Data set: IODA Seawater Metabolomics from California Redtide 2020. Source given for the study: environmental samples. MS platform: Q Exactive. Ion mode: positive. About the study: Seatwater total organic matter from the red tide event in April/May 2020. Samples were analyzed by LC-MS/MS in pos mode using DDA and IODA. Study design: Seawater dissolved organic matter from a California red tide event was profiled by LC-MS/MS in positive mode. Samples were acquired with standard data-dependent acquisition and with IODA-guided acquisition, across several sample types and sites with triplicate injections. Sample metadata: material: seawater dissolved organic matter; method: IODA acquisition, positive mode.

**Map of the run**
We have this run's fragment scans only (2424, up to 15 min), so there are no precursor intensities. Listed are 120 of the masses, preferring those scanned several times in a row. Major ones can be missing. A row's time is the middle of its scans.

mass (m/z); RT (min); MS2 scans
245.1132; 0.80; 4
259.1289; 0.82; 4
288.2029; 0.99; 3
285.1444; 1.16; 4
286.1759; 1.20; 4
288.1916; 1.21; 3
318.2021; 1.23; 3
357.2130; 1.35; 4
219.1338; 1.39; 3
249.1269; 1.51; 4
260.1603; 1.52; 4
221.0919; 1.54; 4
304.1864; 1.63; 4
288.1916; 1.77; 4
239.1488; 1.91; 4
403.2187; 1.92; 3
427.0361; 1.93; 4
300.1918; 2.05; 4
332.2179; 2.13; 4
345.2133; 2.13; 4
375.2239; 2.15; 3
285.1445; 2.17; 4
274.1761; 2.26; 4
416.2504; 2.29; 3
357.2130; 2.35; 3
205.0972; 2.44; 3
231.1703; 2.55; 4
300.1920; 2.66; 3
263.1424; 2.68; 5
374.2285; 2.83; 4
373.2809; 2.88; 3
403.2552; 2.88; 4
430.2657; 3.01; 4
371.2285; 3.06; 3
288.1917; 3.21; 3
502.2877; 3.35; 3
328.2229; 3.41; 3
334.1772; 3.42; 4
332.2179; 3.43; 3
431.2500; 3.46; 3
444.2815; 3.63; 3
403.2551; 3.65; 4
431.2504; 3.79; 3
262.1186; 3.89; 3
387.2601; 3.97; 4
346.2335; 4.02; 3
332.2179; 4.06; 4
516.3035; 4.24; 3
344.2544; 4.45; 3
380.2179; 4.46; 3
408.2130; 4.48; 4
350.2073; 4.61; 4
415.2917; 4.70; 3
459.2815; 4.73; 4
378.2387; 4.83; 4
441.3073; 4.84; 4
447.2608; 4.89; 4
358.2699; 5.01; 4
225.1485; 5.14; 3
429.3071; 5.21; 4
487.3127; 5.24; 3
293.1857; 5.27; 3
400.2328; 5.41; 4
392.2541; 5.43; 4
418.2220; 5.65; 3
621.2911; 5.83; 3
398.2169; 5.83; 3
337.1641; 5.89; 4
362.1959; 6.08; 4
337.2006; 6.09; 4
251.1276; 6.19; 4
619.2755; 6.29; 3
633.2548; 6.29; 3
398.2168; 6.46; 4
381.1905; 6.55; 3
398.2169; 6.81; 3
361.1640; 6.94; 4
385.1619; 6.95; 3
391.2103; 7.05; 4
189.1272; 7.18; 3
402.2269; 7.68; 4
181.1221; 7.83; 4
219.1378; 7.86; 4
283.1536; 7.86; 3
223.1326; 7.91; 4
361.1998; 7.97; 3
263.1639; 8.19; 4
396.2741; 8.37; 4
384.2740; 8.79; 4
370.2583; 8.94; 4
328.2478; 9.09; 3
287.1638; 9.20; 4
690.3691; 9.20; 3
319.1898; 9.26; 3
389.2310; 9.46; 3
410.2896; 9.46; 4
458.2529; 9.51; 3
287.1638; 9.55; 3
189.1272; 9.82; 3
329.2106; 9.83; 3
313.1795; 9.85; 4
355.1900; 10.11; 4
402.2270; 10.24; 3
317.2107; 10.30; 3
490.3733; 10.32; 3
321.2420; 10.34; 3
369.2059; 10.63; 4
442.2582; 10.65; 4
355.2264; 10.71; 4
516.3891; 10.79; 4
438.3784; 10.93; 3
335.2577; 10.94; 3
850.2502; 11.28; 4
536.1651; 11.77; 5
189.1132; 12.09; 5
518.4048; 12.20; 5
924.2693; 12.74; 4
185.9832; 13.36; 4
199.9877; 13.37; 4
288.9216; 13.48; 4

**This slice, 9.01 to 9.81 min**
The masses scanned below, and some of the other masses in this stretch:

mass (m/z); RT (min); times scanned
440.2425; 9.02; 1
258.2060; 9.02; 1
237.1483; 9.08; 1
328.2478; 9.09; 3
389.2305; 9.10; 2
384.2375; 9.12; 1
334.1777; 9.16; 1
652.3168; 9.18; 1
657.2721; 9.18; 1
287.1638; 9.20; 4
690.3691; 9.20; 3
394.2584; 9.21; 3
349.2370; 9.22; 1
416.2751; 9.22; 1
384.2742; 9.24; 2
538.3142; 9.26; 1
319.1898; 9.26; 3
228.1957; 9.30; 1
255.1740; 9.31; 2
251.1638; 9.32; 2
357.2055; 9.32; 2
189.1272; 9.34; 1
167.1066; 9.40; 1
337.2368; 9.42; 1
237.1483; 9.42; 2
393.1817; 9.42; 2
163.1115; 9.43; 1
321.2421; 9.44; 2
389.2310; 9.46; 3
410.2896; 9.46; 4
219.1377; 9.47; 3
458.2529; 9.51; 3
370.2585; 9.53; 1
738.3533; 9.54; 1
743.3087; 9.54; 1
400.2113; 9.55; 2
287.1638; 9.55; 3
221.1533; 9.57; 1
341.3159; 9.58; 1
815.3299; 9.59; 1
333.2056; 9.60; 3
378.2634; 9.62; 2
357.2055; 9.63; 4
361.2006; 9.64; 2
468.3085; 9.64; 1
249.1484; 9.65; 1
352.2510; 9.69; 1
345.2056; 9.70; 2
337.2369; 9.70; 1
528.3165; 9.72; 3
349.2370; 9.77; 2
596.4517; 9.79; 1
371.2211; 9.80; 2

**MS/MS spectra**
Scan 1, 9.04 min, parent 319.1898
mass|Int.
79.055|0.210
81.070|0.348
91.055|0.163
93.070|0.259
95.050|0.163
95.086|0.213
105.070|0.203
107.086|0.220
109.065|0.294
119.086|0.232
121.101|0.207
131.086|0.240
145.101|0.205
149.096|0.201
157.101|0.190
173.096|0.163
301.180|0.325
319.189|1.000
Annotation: Composition C19H27O4+; not identified further.
Fragment ions: 319.189 = C19H27O4+ (precursor); 301.180 = C19H25O3+ (loss of H2O); 173.096 = C12H13O+; 157.101 = C12H13+; 149.096 = C10H13O+; 131.086 = C10H11+; 121.101 = C9H13+; 119.086 = C9H11+; 109.065 = C7H9O+; 107.086 = C8H11+; 105.070 = C8H9+; 95.086 = C7H11+; 95.050 = C6H7O+; 93.070 = C7H9+; 91.055 = C7H7+; 81.070 = C6H9+; 79.055 = C6H7+

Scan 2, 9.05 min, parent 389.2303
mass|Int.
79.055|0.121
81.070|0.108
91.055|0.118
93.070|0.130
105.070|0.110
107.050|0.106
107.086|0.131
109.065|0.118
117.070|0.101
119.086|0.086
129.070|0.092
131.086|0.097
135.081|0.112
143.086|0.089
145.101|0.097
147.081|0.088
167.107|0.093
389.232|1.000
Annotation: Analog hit: Canrenoic acid | CC12CCC(=O)C=C1C=CC1C2CCC2(C)C1CCC2(O)CCC(=O)O | [M+H]+ | delta +30.0106 | +CH2O. 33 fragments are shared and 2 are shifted. Likely C23H32O5, observed as [M+H]+. Treat the relationship as a lead only.
Fragment ions: 389.232 = C23H33O5+ (precursor); 143.086 = C11H11+; 135.081 = C9H11O+; 131.086 = C10H11+; 129.070 = C10H9+; 119.086 = C9H11+; 117.070 = C9H9+; 109.065 = C7H9O+; 107.086 = C8H11+; 107.050 = C7H7O+; 105.070 = C8H9+; 93.070 = C7H9+; 91.055 = C7H7+; 81.070 = C6H9+; 79.055 = C6H7+

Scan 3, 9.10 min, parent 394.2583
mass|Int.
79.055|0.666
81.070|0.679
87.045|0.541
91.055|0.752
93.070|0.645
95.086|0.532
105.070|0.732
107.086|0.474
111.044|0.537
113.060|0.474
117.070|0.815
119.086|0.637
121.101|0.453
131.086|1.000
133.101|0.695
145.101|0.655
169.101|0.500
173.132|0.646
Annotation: Ion C22H36NO5+, likely [M+NH4]+ of C22H32O5; structure open.
Fragment ions: 173.132 = C13H17+; 169.101 = C13H13+; 131.086 = C10H11+; 121.101 = C9H13+; 119.086 = C9H11+; 117.070 = C9H9+; 113.060 = C6H9O2+; 111.044 = C6H7O2+; 107.086 = C8H11+; 105.070 = C8H9+; 95.086 = C7H11+; 93.070 = C7H9+; 91.055 = C7H7+; 87.045 = C4H7O2+; 81.070 = C6H9+; 79.055 = C6H7+

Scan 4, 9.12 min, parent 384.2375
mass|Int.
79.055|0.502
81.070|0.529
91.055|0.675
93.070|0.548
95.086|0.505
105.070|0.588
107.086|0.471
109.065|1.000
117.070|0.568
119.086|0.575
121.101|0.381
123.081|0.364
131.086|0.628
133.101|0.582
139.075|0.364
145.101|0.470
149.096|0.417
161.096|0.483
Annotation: Ion C20H34NO6+, likely [M+NH4]+ of C20H30O6; structure open.
Fragment ions: 161.096 = C11H13O+; 149.096 = C10H13O+; 139.075 = C8H11O2+; 131.086 = C10H11+; 123.081 = C8H11O+; 121.101 = C9H13+; 119.086 = C9H11+; 117.070 = C9H9+; 109.065 = C7H9O+; 107.086 = C8H11+; 105.070 = C8H9+; 95.086 = C7H11+; 93.070 = C7H9+; 91.055 = C7H7+; 81.070 = C6H9+; 79.055 = C6H7+

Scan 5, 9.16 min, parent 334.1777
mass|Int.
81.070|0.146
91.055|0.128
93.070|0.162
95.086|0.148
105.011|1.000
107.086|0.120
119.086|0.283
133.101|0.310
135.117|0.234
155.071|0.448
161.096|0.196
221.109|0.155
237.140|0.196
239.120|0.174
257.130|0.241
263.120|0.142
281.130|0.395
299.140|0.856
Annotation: Probably not a sample metabolite as such: calcium adduct ion, CaC13H30N2O5+.

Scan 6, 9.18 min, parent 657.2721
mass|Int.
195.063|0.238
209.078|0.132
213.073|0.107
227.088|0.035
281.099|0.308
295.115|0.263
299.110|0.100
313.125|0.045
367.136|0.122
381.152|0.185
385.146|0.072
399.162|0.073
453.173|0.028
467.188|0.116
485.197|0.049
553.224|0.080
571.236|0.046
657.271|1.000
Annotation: Ion C29H46NaO15+, likely [M+Na]+ of C29H46O15; structure open. Likely class: Carboxylic acids and derivatives.
Fragment ions: 657.271 = C29H46NaO15+ (precursor); 571.236 = C25H40NaO13+ (loss of C4H6O2); 553.224 = C25H38NaO12+; 467.188 = C21H32NaO10+; 453.173 = C20H30NaO10+; 399.162 = C17H28NaO9+; 385.146 = C16H26NaO9+; 381.152 = C17H26NaO8+; 367.136 = C16H24NaO8+; 313.125 = C13H22NaO7+; 299.110 = C12H20NaO7+; 295.115 = C13H20NaO6+; 281.099 = C12H18NaO6+; 227.088 = C9H16NaO5+; 213.073 = C8H14NaO5+; 209.078 = C9H14NaO4+; 195.063 = C8H12NaO4+

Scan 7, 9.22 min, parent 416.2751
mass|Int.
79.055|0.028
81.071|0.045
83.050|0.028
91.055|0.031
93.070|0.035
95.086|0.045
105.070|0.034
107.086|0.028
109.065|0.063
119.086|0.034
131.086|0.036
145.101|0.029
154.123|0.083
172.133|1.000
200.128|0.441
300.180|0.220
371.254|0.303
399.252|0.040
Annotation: Ion C20H38N3O6+, likely [M+NH4]+ of C20H34N2O6; structure open.
Fragment ions: 371.254 = C19H35N2O5+ (loss of CH3NO); 300.180 = C15H26NO5+; 200.128 = C10H18NO3+; 172.133 = C9H18NO2+; 154.123 = C9H16NO+; 109.065 = C7H9O+; 95.086 = C7H11+; 81.071 = C6H9+
Structure candidates for C20H34N2O6 [M+NH4]+, most likely first: CC(C)C1NC(=O)C(C(C)C)OC(=O)C(C(C)C)NC(=O)C(C(C)C)OC1=O (in silico) (17%); not listed (83%)

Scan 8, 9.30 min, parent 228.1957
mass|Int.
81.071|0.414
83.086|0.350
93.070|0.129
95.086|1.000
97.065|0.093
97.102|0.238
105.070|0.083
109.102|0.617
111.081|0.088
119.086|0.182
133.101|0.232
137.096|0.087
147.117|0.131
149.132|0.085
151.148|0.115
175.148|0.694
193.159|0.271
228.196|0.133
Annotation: Composition C13H26NO2+; not identified further. Likely class: Fatty Acyls.
Fragment ions: 228.196 = C13H26NO2+ (precursor); 193.159 = C13H21O+ (loss of H2O + NH3); 175.148 = C13H19+ (loss of 2 H2O + NH3); 151.148 = C11H19+ (loss of C2H7NO2); 149.132 = C11H17+; 147.117 = C11H15+; 119.086 = C9H11+; 111.081 = C7H11O+; 109.102 = C8H13+; 105.070 = C8H9+; 97.102 = C7H13+; 97.065 = C6H9O+; 95.086 = C7H11+; 93.070 = C7H9+; 83.086 = C6H11+; 81.071 = C6H9+

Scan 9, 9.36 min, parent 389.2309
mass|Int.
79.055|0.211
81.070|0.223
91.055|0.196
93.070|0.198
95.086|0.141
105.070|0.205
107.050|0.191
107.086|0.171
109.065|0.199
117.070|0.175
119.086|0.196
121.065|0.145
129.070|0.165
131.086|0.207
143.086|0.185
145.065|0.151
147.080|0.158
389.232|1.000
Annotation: Level 3: related to the [M+H]+ ion of Canrenoic acid, CC12CCC(=O)C=C1C=CC1C2CCC2(C)C1CCC2(O)CCC(=O)O, with +CH2O (+30.0106 Da). 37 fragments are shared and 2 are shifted. So [M+H]+ of C23H32O5. Treat the relationship as a lead only.
Fragment ions: 389.232 = C23H33O5+ (precursor); 143.086 = C11H11+; 131.086 = C10H11+; 129.070 = C10H9+; 121.065 = C8H9O+; 119.086 = C9H11+; 117.070 = C9H9+; 109.065 = C7H9O+; 107.086 = C8H11+; 107.050 = C7H7O+; 105.070 = C8H9+; 95.086 = C7H11+; 93.070 = C7H9+; 91.055 = C7H7+; 81.070 = C6H9+; 79.055 = C6H7+

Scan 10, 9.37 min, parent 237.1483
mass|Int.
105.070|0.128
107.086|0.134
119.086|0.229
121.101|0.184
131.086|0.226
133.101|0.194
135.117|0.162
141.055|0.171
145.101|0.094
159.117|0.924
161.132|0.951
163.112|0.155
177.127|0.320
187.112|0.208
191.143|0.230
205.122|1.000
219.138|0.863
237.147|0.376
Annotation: Ion C14H21O3+, likely [M+H]+ of C14H20O3; structure open.
Fragment ions: 237.147 = C14H21O3+ (precursor); 219.138 = C14H19O2+ (loss of H2O); 205.122 = C13H17O2+ (loss of CH4O); 191.143 = C13H19O+ (loss of CH2O2); 187.112 = C13H15O+; 177.127 = C12H17O+ (loss of C2H4O2); 163.112 = C11H15O+ (loss of C3H6O2); 161.132 = C12H17+ (loss of C2H4O3); 159.117 = C12H15+ (loss of C2H6O3); 141.055 = C7H9O3+ (loss of C7H12); 135.117 = C10H15+; 131.086 = C10H11+; 121.101 = C9H13+; 119.086 = C9H11+; 107.086 = C8H11+; 105.070 = C8H9+

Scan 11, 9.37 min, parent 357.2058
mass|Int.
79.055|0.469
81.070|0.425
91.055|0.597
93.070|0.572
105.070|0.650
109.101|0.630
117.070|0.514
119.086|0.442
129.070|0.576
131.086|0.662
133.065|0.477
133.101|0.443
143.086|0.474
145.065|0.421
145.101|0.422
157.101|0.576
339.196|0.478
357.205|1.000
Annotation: Composition C22H29O4+; not identified further.
Fragment ions: 357.205 = C22H29O4+ (precursor); 339.196 = C22H27O3+ (loss of H2O); 157.101 = C12H13+; 145.065 = C10H9O+; 143.086 = C11H11+; 133.065 = C9H9O+; 131.086 = C10H11+; 129.070 = C10H9+; 119.086 = C9H11+; 117.070 = C9H9+; 109.101 = C8H13+; 105.070 = C8H9+; 93.070 = C7H9+; 91.055 = C7H7+; 81.070 = C6H9+; 79.055 = C6H7+

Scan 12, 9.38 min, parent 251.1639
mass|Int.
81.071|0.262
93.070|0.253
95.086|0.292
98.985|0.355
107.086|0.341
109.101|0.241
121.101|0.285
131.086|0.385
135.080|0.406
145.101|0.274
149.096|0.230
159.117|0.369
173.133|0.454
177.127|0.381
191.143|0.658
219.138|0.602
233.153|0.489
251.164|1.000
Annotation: Ion C15H23O3+, likely [M+H]+ of C15H22O3; structure open.
Fragment ions: 251.164 = C15H23O3+ (precursor); 233.153 = C15H21O2+ (loss of H2O); 219.138 = C14H19O2+ (loss of CH4O); 191.143 = C13H19O+ (loss of C2H4O2); 177.127 = C12H17O+ (loss of C3H6O2); 173.133 = C13H17+ (loss of C2H6O3); 159.117 = C12H15+ (loss of C3H8O3); 149.096 = C10H13O+; 135.080 = C9H11O+; 131.086 = C10H11+; 121.101 = C9H13+; 109.101 = C8H13+; 107.086 = C8H11+; 95.086 = C7H11+; 93.070 = C7H9+; 81.071 = C6H9+

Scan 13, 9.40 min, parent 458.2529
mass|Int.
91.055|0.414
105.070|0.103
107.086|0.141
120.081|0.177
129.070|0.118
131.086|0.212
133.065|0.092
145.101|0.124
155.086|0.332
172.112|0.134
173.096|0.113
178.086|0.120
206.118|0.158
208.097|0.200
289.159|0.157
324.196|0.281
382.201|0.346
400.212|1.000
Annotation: Composition C26H36NO6+; not identified further.
Fragment ions: 400.212 = C23H30NO5+ (loss of C3H6O); 382.201 = C23H28NO4+ (loss of C3H8O2); 324.196 = C21H26NO2+; 208.097 = C11H14NO3+; 206.118 = C12H16NO2+; 178.086 = C10H12NO2+; 173.096 = C12H13O+; 172.112 = C12H14N+; 155.086 = C12H11+; 133.065 = C9H9O+; 131.086 = C10H11+; 129.070 = C10H9+; 120.081 = C8H10N+; 107.086 = C8H11+; 105.070 = C8H9+; 91.055 = C7H7+

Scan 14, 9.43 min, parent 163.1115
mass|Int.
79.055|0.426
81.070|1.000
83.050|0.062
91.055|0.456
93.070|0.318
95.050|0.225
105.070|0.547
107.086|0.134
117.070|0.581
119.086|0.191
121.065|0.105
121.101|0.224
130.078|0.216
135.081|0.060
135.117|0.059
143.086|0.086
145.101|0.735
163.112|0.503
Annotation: Composition C11H15O+; not identified further.
Fragment ions: 163.112 = C11H15O+ (precursor); 135.117 = C10H15+ (loss of CO); 135.081 = C9H11O+ (loss of C2H4); 130.078 = C10H10+•; 121.101 = C9H13+ (loss of C2H2O); 121.065 = C8H9O+ (loss of C3H6); 119.086 = C9H11+ (loss of C2H4O); 117.070 = C9H9+ (loss of C2H6O); 107.086 = C8H11+ (loss of C3H4O); 105.070 = C8H9+ (loss of C3H6O); 95.050 = C6H7O+ (loss of C5H8); 93.070 = C7H9+ (loss of C4H6O); 91.055 = C7H7+ (loss of C4H8O); 83.050 = C5H7O+ (loss of C6H8); 81.070 = C6H9+ (loss of C5H6O); 79.055 = C6H7+ (loss of C5H8O)

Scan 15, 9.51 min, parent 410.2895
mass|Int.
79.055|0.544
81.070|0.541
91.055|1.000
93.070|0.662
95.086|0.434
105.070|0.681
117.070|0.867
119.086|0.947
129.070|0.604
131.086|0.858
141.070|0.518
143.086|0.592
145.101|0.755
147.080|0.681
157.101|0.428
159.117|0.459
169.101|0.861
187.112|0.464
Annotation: Composition C23H40NO5+; not identified further.
Fragment ions: 187.112 = C13H15O+; 169.101 = C13H13+; 159.117 = C12H15+; 157.101 = C12H13+; 143.086 = C11H11+; 141.070 = C11H9+; 131.086 = C10H11+; 129.070 = C10H9+; 119.086 = C9H11+; 117.070 = C9H9+; 105.070 = C8H9+; 95.086 = C7H11+; 93.070 = C7H9+; 91.055 = C7H7+; 81.070 = C6H9+; 79.055 = C6H7+

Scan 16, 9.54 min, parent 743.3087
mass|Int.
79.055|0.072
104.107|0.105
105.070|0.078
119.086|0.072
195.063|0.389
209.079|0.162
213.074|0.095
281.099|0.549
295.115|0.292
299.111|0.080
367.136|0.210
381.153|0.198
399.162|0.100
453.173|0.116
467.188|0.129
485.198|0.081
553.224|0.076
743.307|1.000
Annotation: Ion C33H52NaO17+, likely [M+Na]+ of C33H52O17; structure open. Likely class: Carboxylic acids and derivatives.
Fragment ions: 743.307 = C33H52NaO17+ (precursor); 553.224 = C25H38NaO12+; 485.198 = C21H34NaO11+; 467.188 = C21H32NaO10+; 453.173 = C20H30NaO10+; 399.162 = C17H28NaO9+; 381.153 = C17H26NaO8+; 367.136 = C16H24NaO8+; 299.111 = C12H20NaO7+; 295.115 = C13H20NaO6+; 281.099 = C12H18NaO6+; 213.074 = C8H14NaO5+; 209.079 = C9H14NaO4+; 195.063 = C8H12NaO4+; 119.086 = C9H11+; 105.070 = C8H9+; 79.055 = C6H7+
Structure candidates for C33H52O17 [M+Na]+, most likely first: COC(=O)CC(C)OC(=O)CC(C)OC(=O)CC(C)OC(=O)CC(C)OC(=O)CC(C)OC(=O)CC(C)OC(=O)CC(C)OC(=O)CC(C)O (in silico) (16%); not listed (84%)

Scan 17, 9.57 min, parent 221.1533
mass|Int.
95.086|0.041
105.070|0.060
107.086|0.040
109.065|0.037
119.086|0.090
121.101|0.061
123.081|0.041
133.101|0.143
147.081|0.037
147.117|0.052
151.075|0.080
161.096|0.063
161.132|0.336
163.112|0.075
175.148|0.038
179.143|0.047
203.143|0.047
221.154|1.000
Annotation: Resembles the [M+H-H2O]+ spectrum of Walleminone (C=C1CC(O)C(O)C(C)C(=O)CC2C1CC2(C)C, m/z 235.1693); the precursor differs by -CH2. (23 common, 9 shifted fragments) Ion formula C14H21O2+. The formula is firmer than the structure.
Fragment ions: 221.154 = C14H21O2+ (precursor); 203.143 = C14H19O+ (loss of H2O); 175.148 = C13H19+ (loss of CH2O2); 163.112 = C11H15O+ (loss of C3H6O); 161.132 = C12H17+ (loss of C2H4O2); 161.096 = C11H13O+ (loss of C3H8O); 151.075 = C9H11O2+ (loss of C5H10); 147.117 = C11H15+ (loss of C3H6O2); 123.081 = C8H11O+ (loss of C6H10O); 121.101 = C9H13+; 119.086 = C9H11+; 109.065 = C7H9O+; 107.086 = C8H11+; 105.070 = C8H9+; 95.086 = C7H11+

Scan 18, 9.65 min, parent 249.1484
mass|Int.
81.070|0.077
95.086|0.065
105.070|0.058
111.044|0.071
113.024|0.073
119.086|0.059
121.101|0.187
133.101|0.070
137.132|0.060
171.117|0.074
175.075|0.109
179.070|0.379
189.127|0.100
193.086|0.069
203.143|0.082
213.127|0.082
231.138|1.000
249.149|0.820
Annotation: Composition C15H21O3+; not identified further.
Fragment ions: 249.149 = C15H21O3+ (precursor); 231.138 = C15H19O2+ (loss of H2O); 213.127 = C15H17O+ (loss of 2 H2O); 203.143 = C14H19O+ (loss of CH2O2); 193.086 = C11H13O3+ (loss of C4H8); 189.127 = C13H17O+ (loss of C2H4O2); 179.070 = C10H11O3+ (loss of C5H10); 175.075 = C11H11O2+ (loss of C4H10O); 171.117 = C13H15+ (loss of C2H6O3); 137.132 = C10H17+; 121.101 = C9H13+; 119.086 = C9H11+; 113.024 = C5H5O3+; 111.044 = C6H7O2+; 105.070 = C8H9+; 95.086 = C7H11+; 81.070 = C6H9+

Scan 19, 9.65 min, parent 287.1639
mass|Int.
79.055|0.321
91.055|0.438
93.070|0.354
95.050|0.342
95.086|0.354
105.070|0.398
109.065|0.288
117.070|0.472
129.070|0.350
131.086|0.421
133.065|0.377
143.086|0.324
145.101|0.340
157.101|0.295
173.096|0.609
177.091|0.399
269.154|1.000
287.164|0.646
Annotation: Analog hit: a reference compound | CCCCC=CC=CC1=C(C=CCCCCC(=O)O)CCC1=O | [M+H]+ | delta -30.0470 | -C2H6. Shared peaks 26, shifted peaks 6. Likely C18H22O3, observed as [M+H]+. The link is tentative.
Fragment ions: 287.164 = C18H23O3+ (precursor); 269.154 = C18H21O2+ (loss of H2O); 173.096 = C12H13O+; 157.101 = C12H13+; 143.086 = C11H11+; 133.065 = C9H9O+; 131.086 = C10H11+; 129.070 = C10H9+; 117.070 = C9H9+; 105.070 = C8H9+; 95.086 = C7H11+; 95.050 = C6H7O+; 93.070 = C7H9+; 91.055 = C7H7+; 79.055 = C6H7+

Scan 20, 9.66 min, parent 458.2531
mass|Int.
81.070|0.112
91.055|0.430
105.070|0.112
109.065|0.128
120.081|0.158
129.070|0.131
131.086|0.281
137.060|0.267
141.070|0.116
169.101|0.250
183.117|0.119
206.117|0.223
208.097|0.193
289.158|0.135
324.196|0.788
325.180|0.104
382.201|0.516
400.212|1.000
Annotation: Composition C26H36NO6+; not identified further.
Fragment ions: 400.212 = C23H30NO5+ (loss of C3H6O); 382.201 = C23H28NO4+ (loss of C3H8O2); 325.180 = C21H25O3+; 324.196 = C21H26NO2+; 208.097 = C11H14NO3+; 206.117 = C12H16NO2+; 183.117 = C14H15+; 169.101 = C13H13+; 141.070 = C11H9+; 137.060 = C8H9O2+; 131.086 = C10H11+; 129.070 = C10H9+; 120.081 = C8H10N+; 109.065 = C7H9O+; 105.070 = C8H9+; 91.055 = C7H7+; 81.070 = C6H9+

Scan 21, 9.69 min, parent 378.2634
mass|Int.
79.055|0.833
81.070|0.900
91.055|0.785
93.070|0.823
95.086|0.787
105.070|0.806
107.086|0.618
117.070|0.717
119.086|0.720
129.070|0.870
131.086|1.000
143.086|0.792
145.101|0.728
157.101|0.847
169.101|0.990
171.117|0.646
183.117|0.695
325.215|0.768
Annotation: Ion C22H36NO4+, likely [M+NH4]+ of C22H32O4; structure open.
Fragment ions: 325.215 = C22H29O2+ (loss of 2 H2O + NH3); 183.117 = C14H15+; 171.117 = C13H15+; 169.101 = C13H13+; 157.101 = C12H13+; 143.086 = C11H11+; 131.086 = C10H11+; 129.070 = C10H9+; 119.086 = C9H11+; 117.070 = C9H9+; 107.086 = C8H11+; 105.070 = C8H9+; 95.086 = C7H11+; 93.070 = C7H9+; 91.055 = C7H7+; 81.070 = C6H9+; 79.055 = C6H7+
Structure candidates for C22H32O4 [M+NH4]+, most likely first: Iloprost, CC#CCC(C)C(O)C=CC1C(O)CC2CC(=CCCCC(=O)O)CC21 (47%); not listed (53%)

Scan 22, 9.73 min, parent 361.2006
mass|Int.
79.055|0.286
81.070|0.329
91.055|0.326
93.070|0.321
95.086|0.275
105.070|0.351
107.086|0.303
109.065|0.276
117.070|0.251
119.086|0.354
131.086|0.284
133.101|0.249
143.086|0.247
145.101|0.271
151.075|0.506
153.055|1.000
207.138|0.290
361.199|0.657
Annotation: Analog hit: 4-Androsten-11beta-ol-3,17-dione | CC12CC(O)C3C(CCC4=CC(=O)CCC43C)C1CCC2=O | [M+H]+ | delta +58.0055 | +C2H2O2. 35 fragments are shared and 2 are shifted. Ion C21H29O5+, neutral C21H28O5. The link is tentative.
Fragment ions: 361.199 = C21H29O5+ (precursor); 153.055 = C8H9O3+; 151.075 = C9H11O2+; 143.086 = C11H11+; 131.086 = C10H11+; 119.086 = C9H11+; 117.070 = C9H9+; 109.065 = C7H9O+; 107.086 = C8H11+; 105.070 = C8H9+; 95.086 = C7H11+; 93.070 = C7H9+; 91.055 = C7H7+; 81.070 = C6H9+; 79.055 = C6H7+

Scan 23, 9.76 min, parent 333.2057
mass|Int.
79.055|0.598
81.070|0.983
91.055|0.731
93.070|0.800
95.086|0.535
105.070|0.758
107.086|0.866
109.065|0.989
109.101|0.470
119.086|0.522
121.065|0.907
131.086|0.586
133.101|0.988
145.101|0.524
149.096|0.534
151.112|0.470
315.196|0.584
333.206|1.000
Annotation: Composition C20H29O4+; not identified further.
Fragment ions: 333.206 = C20H29O4+ (precursor); 315.196 = C20H27O3+ (loss of H2O); 151.112 = C10H15O+; 149.096 = C10H13O+; 131.086 = C10H11+; 121.065 = C8H9O+; 119.086 = C9H11+; 109.101 = C8H13+; 109.065 = C7H9O+; 107.086 = C8H11+; 105.070 = C8H9+; 95.086 = C7H11+; 93.070 = C7H9+; 91.055 = C7H7+; 81.070 = C6H9+; 79.055 = C6H7+

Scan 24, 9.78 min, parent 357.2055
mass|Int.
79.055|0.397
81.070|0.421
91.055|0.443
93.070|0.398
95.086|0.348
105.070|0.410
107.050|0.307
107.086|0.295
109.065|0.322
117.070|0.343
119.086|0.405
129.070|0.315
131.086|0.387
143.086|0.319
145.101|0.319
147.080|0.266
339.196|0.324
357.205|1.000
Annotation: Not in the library, but it fragments like Gestoden (C#CC1(O)C=CC2C3CC=C4CC(=O)CCC4C3CCC21CC) offset by +46.0055 = +CH2O2. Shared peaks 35, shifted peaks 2. Formula C22H28O4, [M+H]+. The scaffold is a hypothesis.
Fragment ions: 357.205 = C22H29O4+ (precursor); 339.196 = C22H27O3+ (loss of H2O); 143.086 = C11H11+; 131.086 = C10H11+; 129.070 = C10H9+; 119.086 = C9H11+; 117.070 = C9H9+; 109.065 = C7H9O+; 107.086 = C8H11+; 107.050 = C7H7O+; 105.070 = C8H9+; 95.086 = C7H11+; 93.070 = C7H9+; 91.055 = C7H7+; 81.070 = C6H9+; 79.055 = C6H7+

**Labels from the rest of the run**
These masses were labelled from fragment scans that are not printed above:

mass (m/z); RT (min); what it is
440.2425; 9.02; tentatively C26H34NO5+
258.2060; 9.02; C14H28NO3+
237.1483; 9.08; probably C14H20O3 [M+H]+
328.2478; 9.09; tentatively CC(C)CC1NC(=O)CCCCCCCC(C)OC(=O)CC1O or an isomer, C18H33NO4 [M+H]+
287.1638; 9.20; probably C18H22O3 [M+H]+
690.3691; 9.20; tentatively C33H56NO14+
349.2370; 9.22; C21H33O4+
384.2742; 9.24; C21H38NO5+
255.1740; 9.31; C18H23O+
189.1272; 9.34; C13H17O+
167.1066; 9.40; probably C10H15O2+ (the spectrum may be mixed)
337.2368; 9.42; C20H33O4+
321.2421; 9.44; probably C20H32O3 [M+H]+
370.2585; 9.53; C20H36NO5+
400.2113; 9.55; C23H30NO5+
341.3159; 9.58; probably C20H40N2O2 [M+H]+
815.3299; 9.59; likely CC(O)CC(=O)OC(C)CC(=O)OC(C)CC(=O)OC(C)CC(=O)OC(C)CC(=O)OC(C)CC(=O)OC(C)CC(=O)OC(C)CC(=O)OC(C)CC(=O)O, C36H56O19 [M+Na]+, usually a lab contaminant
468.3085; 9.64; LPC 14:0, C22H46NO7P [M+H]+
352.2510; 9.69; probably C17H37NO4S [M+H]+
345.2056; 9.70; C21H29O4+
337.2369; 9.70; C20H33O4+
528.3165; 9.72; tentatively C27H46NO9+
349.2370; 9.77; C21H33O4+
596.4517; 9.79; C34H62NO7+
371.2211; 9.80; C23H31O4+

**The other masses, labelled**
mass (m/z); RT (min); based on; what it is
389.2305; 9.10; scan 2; probably C23H32O5 [M+H]+
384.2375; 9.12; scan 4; probably C20H30O6 [M+NH4]+
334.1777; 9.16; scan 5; probably a calcium adduct ion
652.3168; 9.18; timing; probably [M+NH4]+ of the molecule that gives 657.2721 (C29H46O15)
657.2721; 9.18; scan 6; probably C29H46O15 [M+Na]+
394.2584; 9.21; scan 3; probably C22H32O5 [M+NH4]+
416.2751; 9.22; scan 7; probably C20H34N2O6 [M+NH4]+
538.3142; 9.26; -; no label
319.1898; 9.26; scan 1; C19H27O4+
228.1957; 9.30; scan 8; C13H26NO2+
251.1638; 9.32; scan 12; probably C15H22O3 [M+H]+
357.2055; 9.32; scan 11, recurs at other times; C22H29O4+ (perhaps background, or a peak's tail)
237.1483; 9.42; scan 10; probably C14H20O3 [M+H]+
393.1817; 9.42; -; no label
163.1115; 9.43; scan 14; C11H15O+
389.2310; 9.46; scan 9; probably C23H32O5 [M+H]+
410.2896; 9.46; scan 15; C23H40NO5+
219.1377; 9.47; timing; probably [M+H-H2O]+ of the molecule that gives 237.1483 (C14H20O3)
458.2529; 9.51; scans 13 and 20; C26H36NO6+
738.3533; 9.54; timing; probably [M+NH4]+ of the molecule that gives 743.3087 (C33H52O17)
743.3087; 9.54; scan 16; probably C33H52O17 [M+Na]+
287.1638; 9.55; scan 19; probably C18H22O3 [M+H]+
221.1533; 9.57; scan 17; C14H21O2+
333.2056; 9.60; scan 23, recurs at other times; C20H29O4+ (perhaps background, or a peak's tail)
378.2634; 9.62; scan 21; probably C22H32O4 [M+NH4]+
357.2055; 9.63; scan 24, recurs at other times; probably C22H28O4 [M+H]+ (perhaps background, or a peak's tail)
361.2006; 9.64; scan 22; probably C21H28O5 [M+H]+
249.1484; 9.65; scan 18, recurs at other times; C15H21O3+ (perhaps background, or a peak's tail)

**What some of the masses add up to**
- At 9.18 min, 2 masses probably come from one molecule, C29H46O15: 657.2721 [M+Na]+ and 652.3168 [M+NH4]+.
- At 9.42 min, 2 masses probably come from one molecule, C14H20O3: 237.1483 [M+H]+ and 219.1377 [M+H-H2O]+.
- At 9.54 min, 2 masses probably come from one molecule, C33H52O17: 743.3087 [M+Na]+ and 738.3533 [M+NH4]+.